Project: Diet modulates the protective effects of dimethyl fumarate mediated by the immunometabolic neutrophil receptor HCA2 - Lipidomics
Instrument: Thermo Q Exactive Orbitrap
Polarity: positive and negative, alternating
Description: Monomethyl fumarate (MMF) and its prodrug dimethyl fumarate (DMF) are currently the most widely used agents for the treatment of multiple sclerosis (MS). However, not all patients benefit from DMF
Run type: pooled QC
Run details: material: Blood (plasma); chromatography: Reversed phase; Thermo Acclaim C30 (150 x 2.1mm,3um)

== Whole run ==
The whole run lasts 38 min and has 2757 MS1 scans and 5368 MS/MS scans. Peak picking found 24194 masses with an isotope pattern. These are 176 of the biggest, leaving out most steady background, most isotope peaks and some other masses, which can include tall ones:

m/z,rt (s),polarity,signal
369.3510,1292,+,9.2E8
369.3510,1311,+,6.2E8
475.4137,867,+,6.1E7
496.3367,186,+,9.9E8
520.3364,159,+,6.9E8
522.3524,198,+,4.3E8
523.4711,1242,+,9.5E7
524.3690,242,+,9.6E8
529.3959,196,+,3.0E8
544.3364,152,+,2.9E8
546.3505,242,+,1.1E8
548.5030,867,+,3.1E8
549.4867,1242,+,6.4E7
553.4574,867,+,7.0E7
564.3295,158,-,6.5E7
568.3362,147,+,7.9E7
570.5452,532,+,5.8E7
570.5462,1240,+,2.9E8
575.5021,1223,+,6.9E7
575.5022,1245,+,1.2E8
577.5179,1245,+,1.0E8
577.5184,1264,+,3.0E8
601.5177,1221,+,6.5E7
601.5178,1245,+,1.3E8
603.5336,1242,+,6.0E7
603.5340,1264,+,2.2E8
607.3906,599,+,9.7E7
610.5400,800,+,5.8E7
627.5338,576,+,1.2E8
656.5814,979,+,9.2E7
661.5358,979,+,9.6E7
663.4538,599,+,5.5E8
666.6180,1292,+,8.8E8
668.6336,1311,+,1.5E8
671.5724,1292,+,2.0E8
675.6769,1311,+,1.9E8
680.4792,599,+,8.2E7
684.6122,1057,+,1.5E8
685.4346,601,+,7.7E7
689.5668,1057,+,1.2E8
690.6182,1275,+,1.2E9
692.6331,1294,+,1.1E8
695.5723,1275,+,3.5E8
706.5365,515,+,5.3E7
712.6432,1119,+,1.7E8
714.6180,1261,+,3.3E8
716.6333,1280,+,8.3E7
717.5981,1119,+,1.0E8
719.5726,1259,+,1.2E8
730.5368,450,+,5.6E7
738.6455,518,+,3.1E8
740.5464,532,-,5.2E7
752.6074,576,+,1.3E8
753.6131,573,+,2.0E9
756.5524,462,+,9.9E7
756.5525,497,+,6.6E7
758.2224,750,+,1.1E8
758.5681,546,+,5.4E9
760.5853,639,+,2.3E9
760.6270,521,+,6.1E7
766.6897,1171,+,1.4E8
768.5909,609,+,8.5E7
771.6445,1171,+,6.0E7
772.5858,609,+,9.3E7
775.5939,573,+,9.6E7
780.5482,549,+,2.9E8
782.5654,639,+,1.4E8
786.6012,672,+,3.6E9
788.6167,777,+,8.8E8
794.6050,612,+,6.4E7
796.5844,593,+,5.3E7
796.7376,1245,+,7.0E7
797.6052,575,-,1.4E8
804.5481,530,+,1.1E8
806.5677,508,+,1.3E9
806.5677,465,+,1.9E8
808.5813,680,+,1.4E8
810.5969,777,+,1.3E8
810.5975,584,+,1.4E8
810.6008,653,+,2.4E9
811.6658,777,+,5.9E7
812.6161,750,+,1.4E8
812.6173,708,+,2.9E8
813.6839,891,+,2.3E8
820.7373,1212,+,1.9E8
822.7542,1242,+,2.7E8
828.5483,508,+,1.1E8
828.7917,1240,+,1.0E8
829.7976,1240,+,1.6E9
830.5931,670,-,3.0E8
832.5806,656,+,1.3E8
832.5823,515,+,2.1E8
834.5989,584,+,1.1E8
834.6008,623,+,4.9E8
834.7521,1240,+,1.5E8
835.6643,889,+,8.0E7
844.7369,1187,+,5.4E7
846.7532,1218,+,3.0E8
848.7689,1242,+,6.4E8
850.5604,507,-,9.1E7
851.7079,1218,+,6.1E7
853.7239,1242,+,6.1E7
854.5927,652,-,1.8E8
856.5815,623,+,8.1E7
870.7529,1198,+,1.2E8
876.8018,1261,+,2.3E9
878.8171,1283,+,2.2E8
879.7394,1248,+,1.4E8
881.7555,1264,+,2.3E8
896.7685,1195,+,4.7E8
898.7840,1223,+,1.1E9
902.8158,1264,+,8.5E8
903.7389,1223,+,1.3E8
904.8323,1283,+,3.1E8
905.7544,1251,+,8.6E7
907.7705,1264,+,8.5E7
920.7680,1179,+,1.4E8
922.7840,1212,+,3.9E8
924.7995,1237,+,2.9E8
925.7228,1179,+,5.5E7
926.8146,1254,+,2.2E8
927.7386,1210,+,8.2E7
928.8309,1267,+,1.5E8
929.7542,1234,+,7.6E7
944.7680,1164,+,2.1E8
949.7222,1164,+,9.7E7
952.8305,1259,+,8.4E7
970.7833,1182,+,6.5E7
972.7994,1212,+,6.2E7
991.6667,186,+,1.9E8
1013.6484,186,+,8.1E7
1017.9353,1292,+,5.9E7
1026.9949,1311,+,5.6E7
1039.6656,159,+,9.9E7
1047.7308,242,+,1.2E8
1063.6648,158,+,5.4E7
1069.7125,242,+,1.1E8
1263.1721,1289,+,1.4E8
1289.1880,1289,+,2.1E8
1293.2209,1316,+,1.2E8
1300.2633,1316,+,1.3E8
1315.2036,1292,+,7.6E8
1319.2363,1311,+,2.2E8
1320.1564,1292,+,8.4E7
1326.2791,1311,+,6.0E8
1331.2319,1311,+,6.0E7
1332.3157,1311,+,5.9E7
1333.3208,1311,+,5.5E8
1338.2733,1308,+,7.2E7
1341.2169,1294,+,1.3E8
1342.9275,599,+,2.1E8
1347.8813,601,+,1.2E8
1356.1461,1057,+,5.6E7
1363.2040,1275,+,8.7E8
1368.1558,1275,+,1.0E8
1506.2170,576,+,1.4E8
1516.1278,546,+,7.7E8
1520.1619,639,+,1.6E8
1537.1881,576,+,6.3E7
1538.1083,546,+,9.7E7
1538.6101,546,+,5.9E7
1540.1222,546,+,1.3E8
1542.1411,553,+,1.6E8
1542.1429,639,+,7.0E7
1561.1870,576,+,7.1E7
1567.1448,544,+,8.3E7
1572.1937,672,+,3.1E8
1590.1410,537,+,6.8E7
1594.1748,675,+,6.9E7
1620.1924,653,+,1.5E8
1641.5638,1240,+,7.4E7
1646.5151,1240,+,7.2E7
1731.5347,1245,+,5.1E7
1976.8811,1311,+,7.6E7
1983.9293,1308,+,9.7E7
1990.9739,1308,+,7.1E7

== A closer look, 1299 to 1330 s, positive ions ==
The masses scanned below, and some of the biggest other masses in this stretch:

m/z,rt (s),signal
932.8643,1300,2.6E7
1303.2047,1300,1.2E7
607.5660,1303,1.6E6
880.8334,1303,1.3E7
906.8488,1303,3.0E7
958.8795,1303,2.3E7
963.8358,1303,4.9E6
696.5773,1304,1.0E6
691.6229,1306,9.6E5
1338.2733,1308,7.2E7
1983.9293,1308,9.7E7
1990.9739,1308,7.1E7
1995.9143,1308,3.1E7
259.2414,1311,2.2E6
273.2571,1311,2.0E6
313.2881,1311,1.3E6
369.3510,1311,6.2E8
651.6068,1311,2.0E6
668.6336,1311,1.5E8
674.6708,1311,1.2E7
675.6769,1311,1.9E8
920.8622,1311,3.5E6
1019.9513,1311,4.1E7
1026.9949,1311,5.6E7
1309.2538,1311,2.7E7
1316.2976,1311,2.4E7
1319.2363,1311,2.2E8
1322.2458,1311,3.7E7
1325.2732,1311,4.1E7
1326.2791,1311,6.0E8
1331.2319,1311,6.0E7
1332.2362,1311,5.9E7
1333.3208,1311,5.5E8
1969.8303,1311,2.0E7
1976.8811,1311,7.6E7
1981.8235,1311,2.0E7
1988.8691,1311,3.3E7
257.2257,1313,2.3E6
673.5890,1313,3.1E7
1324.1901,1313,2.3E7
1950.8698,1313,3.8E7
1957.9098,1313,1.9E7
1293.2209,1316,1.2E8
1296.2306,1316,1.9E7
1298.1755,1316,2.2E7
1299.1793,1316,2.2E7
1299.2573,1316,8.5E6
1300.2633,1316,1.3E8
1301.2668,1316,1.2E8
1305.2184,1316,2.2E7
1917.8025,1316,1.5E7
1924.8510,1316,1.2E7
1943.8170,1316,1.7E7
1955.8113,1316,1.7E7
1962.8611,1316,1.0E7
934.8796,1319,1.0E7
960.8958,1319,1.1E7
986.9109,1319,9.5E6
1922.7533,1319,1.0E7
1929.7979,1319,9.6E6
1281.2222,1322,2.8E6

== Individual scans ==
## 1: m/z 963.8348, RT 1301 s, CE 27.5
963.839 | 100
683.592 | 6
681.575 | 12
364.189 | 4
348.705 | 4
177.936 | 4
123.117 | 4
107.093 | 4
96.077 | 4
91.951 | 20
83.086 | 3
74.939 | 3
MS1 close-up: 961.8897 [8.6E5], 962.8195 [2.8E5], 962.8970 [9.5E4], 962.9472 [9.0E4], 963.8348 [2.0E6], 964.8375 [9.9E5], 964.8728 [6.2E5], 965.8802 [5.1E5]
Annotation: Ion formula C61H112NaO6+; adduct and structure open. Another ion of the same compound would help confirm this.

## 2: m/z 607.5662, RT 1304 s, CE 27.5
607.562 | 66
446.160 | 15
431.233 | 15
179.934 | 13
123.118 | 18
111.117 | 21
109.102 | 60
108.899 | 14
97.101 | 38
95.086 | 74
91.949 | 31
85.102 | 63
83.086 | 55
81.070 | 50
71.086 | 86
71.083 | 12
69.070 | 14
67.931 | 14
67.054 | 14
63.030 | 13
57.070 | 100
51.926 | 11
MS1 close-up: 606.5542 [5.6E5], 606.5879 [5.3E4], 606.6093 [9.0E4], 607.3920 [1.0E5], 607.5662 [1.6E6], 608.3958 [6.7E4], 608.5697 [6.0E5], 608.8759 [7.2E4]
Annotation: Formula candidates: C39H75O4+ 0.67. If C39H75O4+: fragments: 123.118 C9H15+, 111.117 C8H15+, 109.102 C8H13+, 97.101 C7H13+, 95.086 C7H11+, 85.102 C6H13+, 83.086 C6H11+, 81.070 C6H9+, 71.086 C5H11+, 69.070 C5H9+, 67.054 C5H7+, 57.070 C4H9+.

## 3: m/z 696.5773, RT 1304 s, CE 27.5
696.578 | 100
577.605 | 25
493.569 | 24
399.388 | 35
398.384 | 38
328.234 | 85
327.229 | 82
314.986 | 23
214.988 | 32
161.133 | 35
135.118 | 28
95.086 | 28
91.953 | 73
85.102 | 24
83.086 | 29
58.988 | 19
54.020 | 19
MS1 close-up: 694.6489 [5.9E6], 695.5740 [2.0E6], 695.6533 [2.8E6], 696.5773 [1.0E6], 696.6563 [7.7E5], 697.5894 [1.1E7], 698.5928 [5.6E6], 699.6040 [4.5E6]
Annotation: Ion formula probably C47H76NaO2+. What was isolated is the M+1 isotope of that ion.

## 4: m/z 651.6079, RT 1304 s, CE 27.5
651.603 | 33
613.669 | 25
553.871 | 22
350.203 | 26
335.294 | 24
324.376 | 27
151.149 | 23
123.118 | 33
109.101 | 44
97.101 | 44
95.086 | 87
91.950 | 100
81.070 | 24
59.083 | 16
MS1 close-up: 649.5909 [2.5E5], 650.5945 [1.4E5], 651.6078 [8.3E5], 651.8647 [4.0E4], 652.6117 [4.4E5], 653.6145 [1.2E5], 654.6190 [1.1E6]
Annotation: Ion formula probably C45H79O2+. Another ion of the same compound would help confirm this.
Fragment ions:
  81.070: C6H9+
  95.086: C7H11+
  97.101: C7H13+
  109.101: C8H13+
  123.118: C9H15+
  151.149: C11H19+
  335.294: C22H39O2+
  651.603: C45H79O2+ (precursor)

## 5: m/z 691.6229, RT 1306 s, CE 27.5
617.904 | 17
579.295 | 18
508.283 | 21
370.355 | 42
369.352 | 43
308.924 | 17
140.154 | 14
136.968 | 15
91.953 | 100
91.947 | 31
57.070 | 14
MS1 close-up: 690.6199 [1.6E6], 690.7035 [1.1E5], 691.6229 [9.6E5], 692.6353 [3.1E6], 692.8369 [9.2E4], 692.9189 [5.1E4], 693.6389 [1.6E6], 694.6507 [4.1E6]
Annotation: Ion formula probably C47H80NO2+. What was isolated is the M+1 isotope of that ion.

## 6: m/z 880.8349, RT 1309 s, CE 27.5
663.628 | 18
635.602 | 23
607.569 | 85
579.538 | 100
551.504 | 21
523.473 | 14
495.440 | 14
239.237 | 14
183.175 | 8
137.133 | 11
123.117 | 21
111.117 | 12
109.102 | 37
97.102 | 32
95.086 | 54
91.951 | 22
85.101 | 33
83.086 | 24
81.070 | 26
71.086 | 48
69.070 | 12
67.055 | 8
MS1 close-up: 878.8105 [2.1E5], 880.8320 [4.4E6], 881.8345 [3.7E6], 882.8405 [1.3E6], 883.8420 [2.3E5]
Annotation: triacylglycerol; TG 52:0; C55H106O6; [M+NH4]+.
Fragment ions:
  67.055: C5H7+
  69.070: C5H9+
  71.086: C5H11+
  81.070: C6H9+
  83.086: C6H11+
  85.101: C6H13+
  95.086: C7H11+
  97.102: C7H13+
  109.102: C8H13+
  111.117: C8H15+
  123.117: C9H15+
  137.133: C10H17+
  183.175: C12H23O+
  239.237: C16H31O+
  495.440: C31H59O4+
  523.473: C33H63O4+
  551.504: C35H67O4+
  579.538: C37H71O4+
  607.569: C39H75O4+
  635.602: C41H79O4+
  663.628: C43H83O4+

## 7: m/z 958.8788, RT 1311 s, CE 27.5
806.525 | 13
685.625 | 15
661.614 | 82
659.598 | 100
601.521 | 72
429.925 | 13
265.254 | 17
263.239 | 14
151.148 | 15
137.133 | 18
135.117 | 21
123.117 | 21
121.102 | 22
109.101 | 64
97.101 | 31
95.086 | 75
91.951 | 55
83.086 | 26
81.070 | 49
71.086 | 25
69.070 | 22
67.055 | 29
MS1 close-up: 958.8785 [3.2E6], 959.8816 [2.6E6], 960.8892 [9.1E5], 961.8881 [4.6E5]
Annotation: Lipid: TG 58:3 (C61H112O6, [M+NH4]+).
Fragment ions:
  67.055: C5H7+
  69.070: C5H9+
  71.086: C5H11+
  81.070: C6H9+
  83.086: C6H11+
  95.086: C7H11+
  97.101: C7H13+
  109.101: C8H13+
  121.102: C9H13+
  123.117: C9H15+
  135.117: C10H15+
  137.133: C10H17+
  151.148: C11H19+
  263.239: C18H31O+
  265.254: C18H33O+
  601.521: C39H69O4+
  659.598: C43H79O4+
  661.614: C43H81O4+

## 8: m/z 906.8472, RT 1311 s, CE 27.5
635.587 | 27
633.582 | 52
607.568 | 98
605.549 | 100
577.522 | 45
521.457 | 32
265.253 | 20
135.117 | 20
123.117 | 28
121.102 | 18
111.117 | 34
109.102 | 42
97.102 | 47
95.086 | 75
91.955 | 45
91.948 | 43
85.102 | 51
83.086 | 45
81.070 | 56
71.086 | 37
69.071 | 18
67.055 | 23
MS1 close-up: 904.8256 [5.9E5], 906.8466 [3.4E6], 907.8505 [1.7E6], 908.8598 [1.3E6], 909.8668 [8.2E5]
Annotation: Ion formula C57H112NO6+; adduct and structure open.
Fragment ions:
  67.055: C5H7+
  69.071: C5H9+
  71.086: C5H11+
  81.070: C6H9+
  83.086: C6H11+
  85.102: C6H13+
  95.086: C7H11+
  97.102: C7H13+
  109.102: C8H13+
  111.117: C8H15+
  121.102: C9H13+
  123.117: C9H15+
  135.117: C10H15+
  265.253: C18H33O+
  521.457: C33H61O4+
  577.522: C37H69O4+
  605.549: C39H73O4+
  607.568: C39H75O4+
  633.582: C41H77O4+

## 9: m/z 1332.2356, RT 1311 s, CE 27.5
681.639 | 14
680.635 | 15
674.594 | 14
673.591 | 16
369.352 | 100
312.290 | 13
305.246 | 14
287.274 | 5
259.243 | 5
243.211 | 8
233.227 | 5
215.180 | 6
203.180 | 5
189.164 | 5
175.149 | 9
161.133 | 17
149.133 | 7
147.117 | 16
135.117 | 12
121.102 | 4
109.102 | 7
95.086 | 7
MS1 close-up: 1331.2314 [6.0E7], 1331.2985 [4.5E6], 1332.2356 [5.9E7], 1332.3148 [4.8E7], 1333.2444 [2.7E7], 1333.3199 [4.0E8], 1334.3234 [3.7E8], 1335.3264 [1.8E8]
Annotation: Unassigned.

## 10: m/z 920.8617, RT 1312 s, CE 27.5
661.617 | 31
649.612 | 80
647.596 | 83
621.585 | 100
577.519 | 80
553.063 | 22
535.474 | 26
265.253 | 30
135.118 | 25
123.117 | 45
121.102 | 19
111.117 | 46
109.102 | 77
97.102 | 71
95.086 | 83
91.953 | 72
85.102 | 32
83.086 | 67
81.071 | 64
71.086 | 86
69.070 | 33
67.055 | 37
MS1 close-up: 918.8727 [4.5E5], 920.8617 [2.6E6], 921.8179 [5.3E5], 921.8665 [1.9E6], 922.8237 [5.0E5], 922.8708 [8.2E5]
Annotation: [M+NH4]+ of TG 55:1, C58H110O6 (rule-based lipid annotation).
Fragment ions:
  67.055: C5H7+
  69.070: C5H9+
  71.086: C5H11+
  81.071: C6H9+
  83.086: C6H11+
  85.102: C6H13+
  95.086: C7H11+
  97.102: C7H13+
  109.102: C8H13+
  111.117: C8H15+
  121.102: C9H13+
  123.117: C9H15+
  135.118: C10H15+
  265.253: C18H33O+
  535.474: C34H63O4+
  577.519: C37H69O4+
  621.585: C40H77O4+
  647.596: C42H79O4+
  649.612: C42H81O4+
  661.617: C43H81O4+

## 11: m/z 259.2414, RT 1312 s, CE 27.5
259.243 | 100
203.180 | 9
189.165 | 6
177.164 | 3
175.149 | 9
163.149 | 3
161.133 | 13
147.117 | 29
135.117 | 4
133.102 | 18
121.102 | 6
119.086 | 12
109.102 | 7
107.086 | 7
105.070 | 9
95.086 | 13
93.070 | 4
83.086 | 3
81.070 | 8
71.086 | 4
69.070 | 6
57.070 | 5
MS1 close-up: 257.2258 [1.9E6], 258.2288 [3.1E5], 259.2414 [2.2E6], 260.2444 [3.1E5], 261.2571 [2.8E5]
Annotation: Ion formula C19H31+; adduct and structure open.
Fragment ions:
  57.070: C4H9+
  69.070: C5H9+ (loss of C14H22)
  71.086: C5H11+ (loss of C14H20)
  81.070: C6H9+ (loss of C13H22)
  83.086: C6H11+ (loss of C13H20)
  93.070: C7H9+ (loss of C12H22)
  95.086: C7H11+ (loss of C12H20)
  105.070: C8H9+ (loss of C11H22)
  107.086: C8H11+ (loss of C11H20)
  109.102: C8H13+ (loss of C11H18)
  119.086: C9H11+ (loss of C10H20)
  121.102: C9H13+ (loss of C10H18)
  133.102: C10H13+ (loss of C9H18)
  135.117: C10H15+ (loss of C9H16)
  147.117: C11H15+ (loss of C8H16)
  161.133: C12H17+ (loss of C7H14)
  163.149: C12H19+ (loss of C7H12)
  175.149: C13H19+ (loss of C6H12)
  177.164: C13H21+ (loss of C6H10)
  189.165: C14H21+ (loss of C5H10)
  203.180: C15H23+ (loss of C4H8)
  259.243: C19H31+ (precursor)

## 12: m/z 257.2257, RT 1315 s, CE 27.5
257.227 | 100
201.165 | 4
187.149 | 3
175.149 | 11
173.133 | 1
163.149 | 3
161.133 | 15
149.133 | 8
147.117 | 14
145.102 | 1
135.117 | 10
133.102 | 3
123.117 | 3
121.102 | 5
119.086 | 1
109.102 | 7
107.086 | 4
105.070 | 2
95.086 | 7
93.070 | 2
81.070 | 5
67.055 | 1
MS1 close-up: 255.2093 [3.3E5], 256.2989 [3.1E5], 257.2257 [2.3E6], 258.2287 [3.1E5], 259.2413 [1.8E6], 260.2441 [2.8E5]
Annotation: Ion formula C19H29+; adduct and structure open.
Fragment ions:
  67.055: C5H7+ (loss of C14H22)
  81.070: C6H9+ (loss of C13H20)
  93.070: C7H9+ (loss of C12H20)
  95.086: C7H11+ (loss of C12H18)
  105.070: C8H9+ (loss of C11H20)
  107.086: C8H11+ (loss of C11H18)
  109.102: C8H13+ (loss of C11H16)
  119.086: C9H11+ (loss of C10H18)
  121.102: C9H13+ (loss of C10H16)
  123.117: C9H15+ (loss of C10H14)
  133.102: C10H13+ (loss of C9H16)
  135.117: C10H15+ (loss of C9H14)
  145.102: C11H13+ (loss of C8H16)
  147.117: C11H15+ (loss of C8H14)
  149.133: C11H17+ (loss of C8H12)
  161.133: C12H17+ (loss of C7H12)
  163.149: C12H19+ (loss of C7H10)
  173.133: C13H17+ (loss of C6H12)
  175.149: C13H19+ (loss of C6H10)
  187.149: C14H19+ (loss of C5H10)
  201.165: C15H21+ (loss of C4H8)
  257.227: C19H29+ (precursor)
Possible structures (probability):
  Androstane-3,17-diol, CC12CCC3C(CCC4CC(O)CCC43C)C1CCC2O as [M+H-2H2O]+ (0.08)
  CC12CCCC1C1CC=C3CC(O)CCC3(C)C1CC2 as [M+H-H2O]+ (0.08)
  CC12CCCC=C1CCC1C2CCC2(C)C(O)CCC12 as [M+H-H2O]+ (0.08)
  not listed (0.76)

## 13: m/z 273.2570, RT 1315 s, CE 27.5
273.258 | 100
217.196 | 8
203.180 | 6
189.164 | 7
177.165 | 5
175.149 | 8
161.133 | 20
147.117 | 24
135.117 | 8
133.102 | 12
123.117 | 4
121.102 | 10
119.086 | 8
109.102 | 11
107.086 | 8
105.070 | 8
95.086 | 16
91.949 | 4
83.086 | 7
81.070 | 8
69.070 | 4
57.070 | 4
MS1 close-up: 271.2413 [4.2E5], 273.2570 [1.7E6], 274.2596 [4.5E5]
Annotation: Ion formula C20H33+; adduct and structure open.
Fragment ions:
  57.070: C4H9+
  69.070: C5H9+
  81.070: C6H9+ (loss of C14H24)
  83.086: C6H11+ (loss of C14H22)
  95.086: C7H11+ (loss of C13H22)
  105.070: C8H9+ (loss of C12H24)
  107.086: C8H11+ (loss of C12H22)
  109.102: C8H13+ (loss of C12H20)
  119.086: C9H11+ (loss of C11H22)
  121.102: C9H13+ (loss of C11H20)
  123.117: C9H15+ (loss of C11H18)
  133.102: C10H13+ (loss of C10H20)
  135.117: C10H15+ (loss of C10H18)
  147.117: C11H15+ (loss of C9H18)
  161.133: C12H17+ (loss of C8H16)
  175.149: C13H19+ (loss of C7H14)
  177.165: C13H21+ (loss of C7H12)
  189.164: C14H21+ (loss of C6H12)
  203.180: C15H23+ (loss of C5H10)
  217.196: C16H25+ (loss of C4H8)
  273.258: C20H33+ (precursor)

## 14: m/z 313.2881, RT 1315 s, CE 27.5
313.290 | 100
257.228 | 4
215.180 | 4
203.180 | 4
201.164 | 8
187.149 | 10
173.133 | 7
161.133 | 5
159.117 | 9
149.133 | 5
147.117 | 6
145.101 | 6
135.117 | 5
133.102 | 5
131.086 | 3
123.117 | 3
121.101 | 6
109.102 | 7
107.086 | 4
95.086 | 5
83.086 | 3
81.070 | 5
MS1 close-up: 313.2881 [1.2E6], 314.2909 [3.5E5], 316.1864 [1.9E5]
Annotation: Ion formula C23H37+; adduct and structure open.
Fragment ions:
  81.070: C6H9+
  83.086: C6H11+
  95.086: C7H11+
  107.086: C8H11+
  109.102: C8H13+
  121.101: C9H13+ (loss of C14H24)
  123.117: C9H15+ (loss of C14H22)
  131.086: C10H11+ (loss of C13H26)
  133.102: C10H13+ (loss of C13H24)
  135.117: C10H15+ (loss of C13H22)
  145.101: C11H13+ (loss of C12H24)
  147.117: C11H15+ (loss of C12H22)
  149.133: C11H17+ (loss of C12H20)
  159.117: C12H15+ (loss of C11H22)
  161.133: C12H17+ (loss of C11H20)
  173.133: C13H17+ (loss of C10H20)
  187.149: C14H19+ (loss of C9H18)
  201.164: C15H21+ (loss of C8H16)
  203.180: C15H23+ (loss of C8H14)
  215.180: C16H23+ (loss of C7H14)
  257.228: C19H29+ (loss of C4H8)
  313.290: C23H37+ (precursor)

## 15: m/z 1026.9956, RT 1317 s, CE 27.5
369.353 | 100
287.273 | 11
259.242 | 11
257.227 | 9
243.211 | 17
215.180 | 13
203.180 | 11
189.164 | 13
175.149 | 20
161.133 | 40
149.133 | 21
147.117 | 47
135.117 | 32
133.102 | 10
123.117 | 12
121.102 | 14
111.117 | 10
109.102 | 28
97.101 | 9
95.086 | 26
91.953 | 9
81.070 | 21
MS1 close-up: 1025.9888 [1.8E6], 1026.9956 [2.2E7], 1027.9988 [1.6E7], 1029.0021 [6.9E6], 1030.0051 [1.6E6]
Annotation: No confident match or formula.

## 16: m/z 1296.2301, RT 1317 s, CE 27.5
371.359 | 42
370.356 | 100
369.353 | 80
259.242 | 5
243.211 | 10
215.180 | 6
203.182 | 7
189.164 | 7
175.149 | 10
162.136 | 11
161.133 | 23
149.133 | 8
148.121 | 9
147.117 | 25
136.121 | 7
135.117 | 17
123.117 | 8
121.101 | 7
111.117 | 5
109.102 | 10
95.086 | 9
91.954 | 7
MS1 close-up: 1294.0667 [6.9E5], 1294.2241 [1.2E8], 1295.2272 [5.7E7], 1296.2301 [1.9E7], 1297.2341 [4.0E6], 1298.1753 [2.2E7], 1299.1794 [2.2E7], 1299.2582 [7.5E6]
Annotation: Unassigned.

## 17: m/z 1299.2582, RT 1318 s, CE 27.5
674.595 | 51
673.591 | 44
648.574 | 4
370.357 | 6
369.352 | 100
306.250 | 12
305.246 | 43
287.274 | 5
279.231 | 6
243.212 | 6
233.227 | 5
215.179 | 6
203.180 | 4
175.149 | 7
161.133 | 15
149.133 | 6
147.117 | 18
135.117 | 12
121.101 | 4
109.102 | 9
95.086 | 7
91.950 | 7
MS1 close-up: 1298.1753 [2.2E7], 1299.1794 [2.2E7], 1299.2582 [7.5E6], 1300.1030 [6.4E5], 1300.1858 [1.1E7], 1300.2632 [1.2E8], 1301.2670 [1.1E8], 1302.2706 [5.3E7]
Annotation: Not annotated. The spectrum may be mixed.

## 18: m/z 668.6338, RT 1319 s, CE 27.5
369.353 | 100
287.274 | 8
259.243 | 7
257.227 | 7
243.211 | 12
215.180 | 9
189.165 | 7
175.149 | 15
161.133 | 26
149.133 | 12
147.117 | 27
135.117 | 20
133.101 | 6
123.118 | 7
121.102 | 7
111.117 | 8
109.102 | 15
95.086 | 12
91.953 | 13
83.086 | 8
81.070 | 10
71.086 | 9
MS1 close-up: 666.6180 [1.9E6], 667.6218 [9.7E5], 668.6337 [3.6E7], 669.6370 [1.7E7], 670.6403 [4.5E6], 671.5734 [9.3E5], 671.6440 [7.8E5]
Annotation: This mass peaks at the same time as that of scan 4, and together they fit one molecule, C45H78O2, as [M+H]+ there and [M+NH4]+ here. Lipid: CE 18:1 (C45H78O2, [M+NH4]+).
Fragment ions:
  71.086: C5H11+
  81.070: C6H9+
  83.086: C6H11+
  95.086: C7H11+
  109.102: C8H13+
  111.117: C8H15+
  121.102: C9H13+
  123.118: C9H15+
  133.101: C10H13+
  135.117: C10H15+
  147.117: C11H15+
  149.133: C11H17+
  161.133: C12H17+
  175.149: C13H19+
  189.165: C14H21+
  215.180: C16H23+
  243.211: C18H27+
  257.227: C19H29+
  259.243: C19H31+
  287.274: C21H35+
  369.353: C27H45+

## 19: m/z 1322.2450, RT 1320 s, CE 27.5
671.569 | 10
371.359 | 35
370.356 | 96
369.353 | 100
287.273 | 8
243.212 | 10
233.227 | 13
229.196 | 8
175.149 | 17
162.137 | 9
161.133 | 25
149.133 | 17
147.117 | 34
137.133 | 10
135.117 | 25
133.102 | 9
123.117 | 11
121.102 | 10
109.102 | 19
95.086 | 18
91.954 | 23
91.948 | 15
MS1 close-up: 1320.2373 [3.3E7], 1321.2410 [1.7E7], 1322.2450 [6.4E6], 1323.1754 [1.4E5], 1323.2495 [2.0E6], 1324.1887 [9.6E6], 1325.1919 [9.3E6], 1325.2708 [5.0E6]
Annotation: Unassigned.

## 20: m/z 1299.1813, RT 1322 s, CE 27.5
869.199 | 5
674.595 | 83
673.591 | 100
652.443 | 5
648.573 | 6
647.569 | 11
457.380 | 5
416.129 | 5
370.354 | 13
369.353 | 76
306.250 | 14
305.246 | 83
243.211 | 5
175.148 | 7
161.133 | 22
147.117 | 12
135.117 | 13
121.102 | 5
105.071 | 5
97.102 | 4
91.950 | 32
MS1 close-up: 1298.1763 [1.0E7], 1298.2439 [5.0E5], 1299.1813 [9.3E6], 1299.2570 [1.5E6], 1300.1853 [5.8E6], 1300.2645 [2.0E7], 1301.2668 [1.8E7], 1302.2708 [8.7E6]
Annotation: Unassigned.

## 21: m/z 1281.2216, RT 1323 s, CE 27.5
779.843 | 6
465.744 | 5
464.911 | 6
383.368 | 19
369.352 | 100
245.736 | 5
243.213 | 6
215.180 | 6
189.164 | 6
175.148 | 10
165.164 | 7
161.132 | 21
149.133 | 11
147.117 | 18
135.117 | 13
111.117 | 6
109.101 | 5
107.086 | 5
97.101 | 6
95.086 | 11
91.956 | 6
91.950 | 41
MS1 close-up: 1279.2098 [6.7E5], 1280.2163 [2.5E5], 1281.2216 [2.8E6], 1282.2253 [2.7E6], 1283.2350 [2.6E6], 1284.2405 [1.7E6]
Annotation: No confident match or formula.

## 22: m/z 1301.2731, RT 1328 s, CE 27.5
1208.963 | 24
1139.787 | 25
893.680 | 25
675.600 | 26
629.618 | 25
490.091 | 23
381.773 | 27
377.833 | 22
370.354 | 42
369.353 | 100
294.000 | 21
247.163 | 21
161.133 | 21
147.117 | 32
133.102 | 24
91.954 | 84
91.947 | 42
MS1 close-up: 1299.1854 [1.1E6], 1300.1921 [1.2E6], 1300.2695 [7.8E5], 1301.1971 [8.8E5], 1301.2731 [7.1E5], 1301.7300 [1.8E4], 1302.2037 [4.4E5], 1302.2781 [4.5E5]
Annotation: Unknown. The spectrum may be mixed.

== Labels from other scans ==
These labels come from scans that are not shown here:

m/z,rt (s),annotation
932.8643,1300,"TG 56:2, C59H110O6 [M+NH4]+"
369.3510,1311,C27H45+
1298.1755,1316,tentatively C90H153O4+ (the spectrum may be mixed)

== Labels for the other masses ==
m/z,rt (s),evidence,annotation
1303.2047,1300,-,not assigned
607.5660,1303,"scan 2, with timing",probably an in-source fragment of the molecule that gives 906.8488 (C57H112NO6+)
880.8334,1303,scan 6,"TG 52:0, C55H106O6 [M+NH4]+"
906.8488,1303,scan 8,C57H112NO6+
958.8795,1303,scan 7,"TG 58:3, C61H112O6 [M+NH4]+"
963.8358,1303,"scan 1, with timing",probably [M+Na]+ of the molecule that gives 958.8795 (TG 58:3)
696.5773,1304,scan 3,perhaps an isotope peak of C47H76NaO2+
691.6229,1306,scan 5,perhaps an isotope peak of C47H80NO2+
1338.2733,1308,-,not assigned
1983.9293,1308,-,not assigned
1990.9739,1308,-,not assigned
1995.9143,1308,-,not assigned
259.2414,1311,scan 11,C19H31+
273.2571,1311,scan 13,C20H33+
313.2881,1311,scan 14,C23H37+
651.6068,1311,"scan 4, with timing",probably [M+H]+ of the molecule that gives 668.6336 (CE 18:1)
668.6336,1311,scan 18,"CE 18:1, C45H78O2 [M+NH4]+"
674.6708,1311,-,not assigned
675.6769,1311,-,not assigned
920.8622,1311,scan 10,"TG 55:1, C58H110O6 [M+NH4]+"
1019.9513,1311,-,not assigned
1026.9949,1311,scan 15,not assigned
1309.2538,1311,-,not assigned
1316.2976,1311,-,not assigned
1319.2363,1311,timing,probably [2M+NH4]+ of the molecule that gives 668.6336 (CE 18:1)
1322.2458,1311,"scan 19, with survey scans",probably an isotope peak of 1319.2363
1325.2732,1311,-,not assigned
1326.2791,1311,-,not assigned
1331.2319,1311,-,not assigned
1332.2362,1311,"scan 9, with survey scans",probably an isotope peak of 1331.2319
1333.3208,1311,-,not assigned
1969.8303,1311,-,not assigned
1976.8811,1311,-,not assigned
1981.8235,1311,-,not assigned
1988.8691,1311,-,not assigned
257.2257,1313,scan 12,C19H29+
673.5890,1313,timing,probably [M+Na]+ of the molecule that gives 668.6336 (CE 18:1)
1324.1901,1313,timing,probably [2M+Na]+ of the molecule that gives 668.6336 (CE 18:1)
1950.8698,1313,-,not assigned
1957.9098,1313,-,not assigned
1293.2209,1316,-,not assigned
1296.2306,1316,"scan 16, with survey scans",probably an isotope peak of 1293.2209
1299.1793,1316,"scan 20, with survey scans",probably an isotope peak of 1298.1755
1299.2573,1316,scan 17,not assigned
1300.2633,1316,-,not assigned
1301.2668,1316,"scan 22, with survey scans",probably an isotope peak of 1300.2633
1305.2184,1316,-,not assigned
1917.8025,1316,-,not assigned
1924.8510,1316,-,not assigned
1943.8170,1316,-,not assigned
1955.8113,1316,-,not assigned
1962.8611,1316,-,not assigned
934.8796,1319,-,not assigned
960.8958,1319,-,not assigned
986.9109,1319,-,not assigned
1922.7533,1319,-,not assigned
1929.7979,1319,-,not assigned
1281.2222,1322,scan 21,not assigned

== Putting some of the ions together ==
- At 1303 s, 2 masses probably come from one molecule, TG 58:3 (C61H112O6): 958.8795 [M+NH4]+ and 963.8358 [M+Na]+.
- At 1311 s, 5 masses probably come from one molecule, CE 18:1 (C45H78O2): 668.6336 [M+NH4]+, 651.6068 [M+H]+, 673.5890 [M+Na]+, 1324.1901 [2M+Na]+ and 1319.2363 [2M+NH4]+.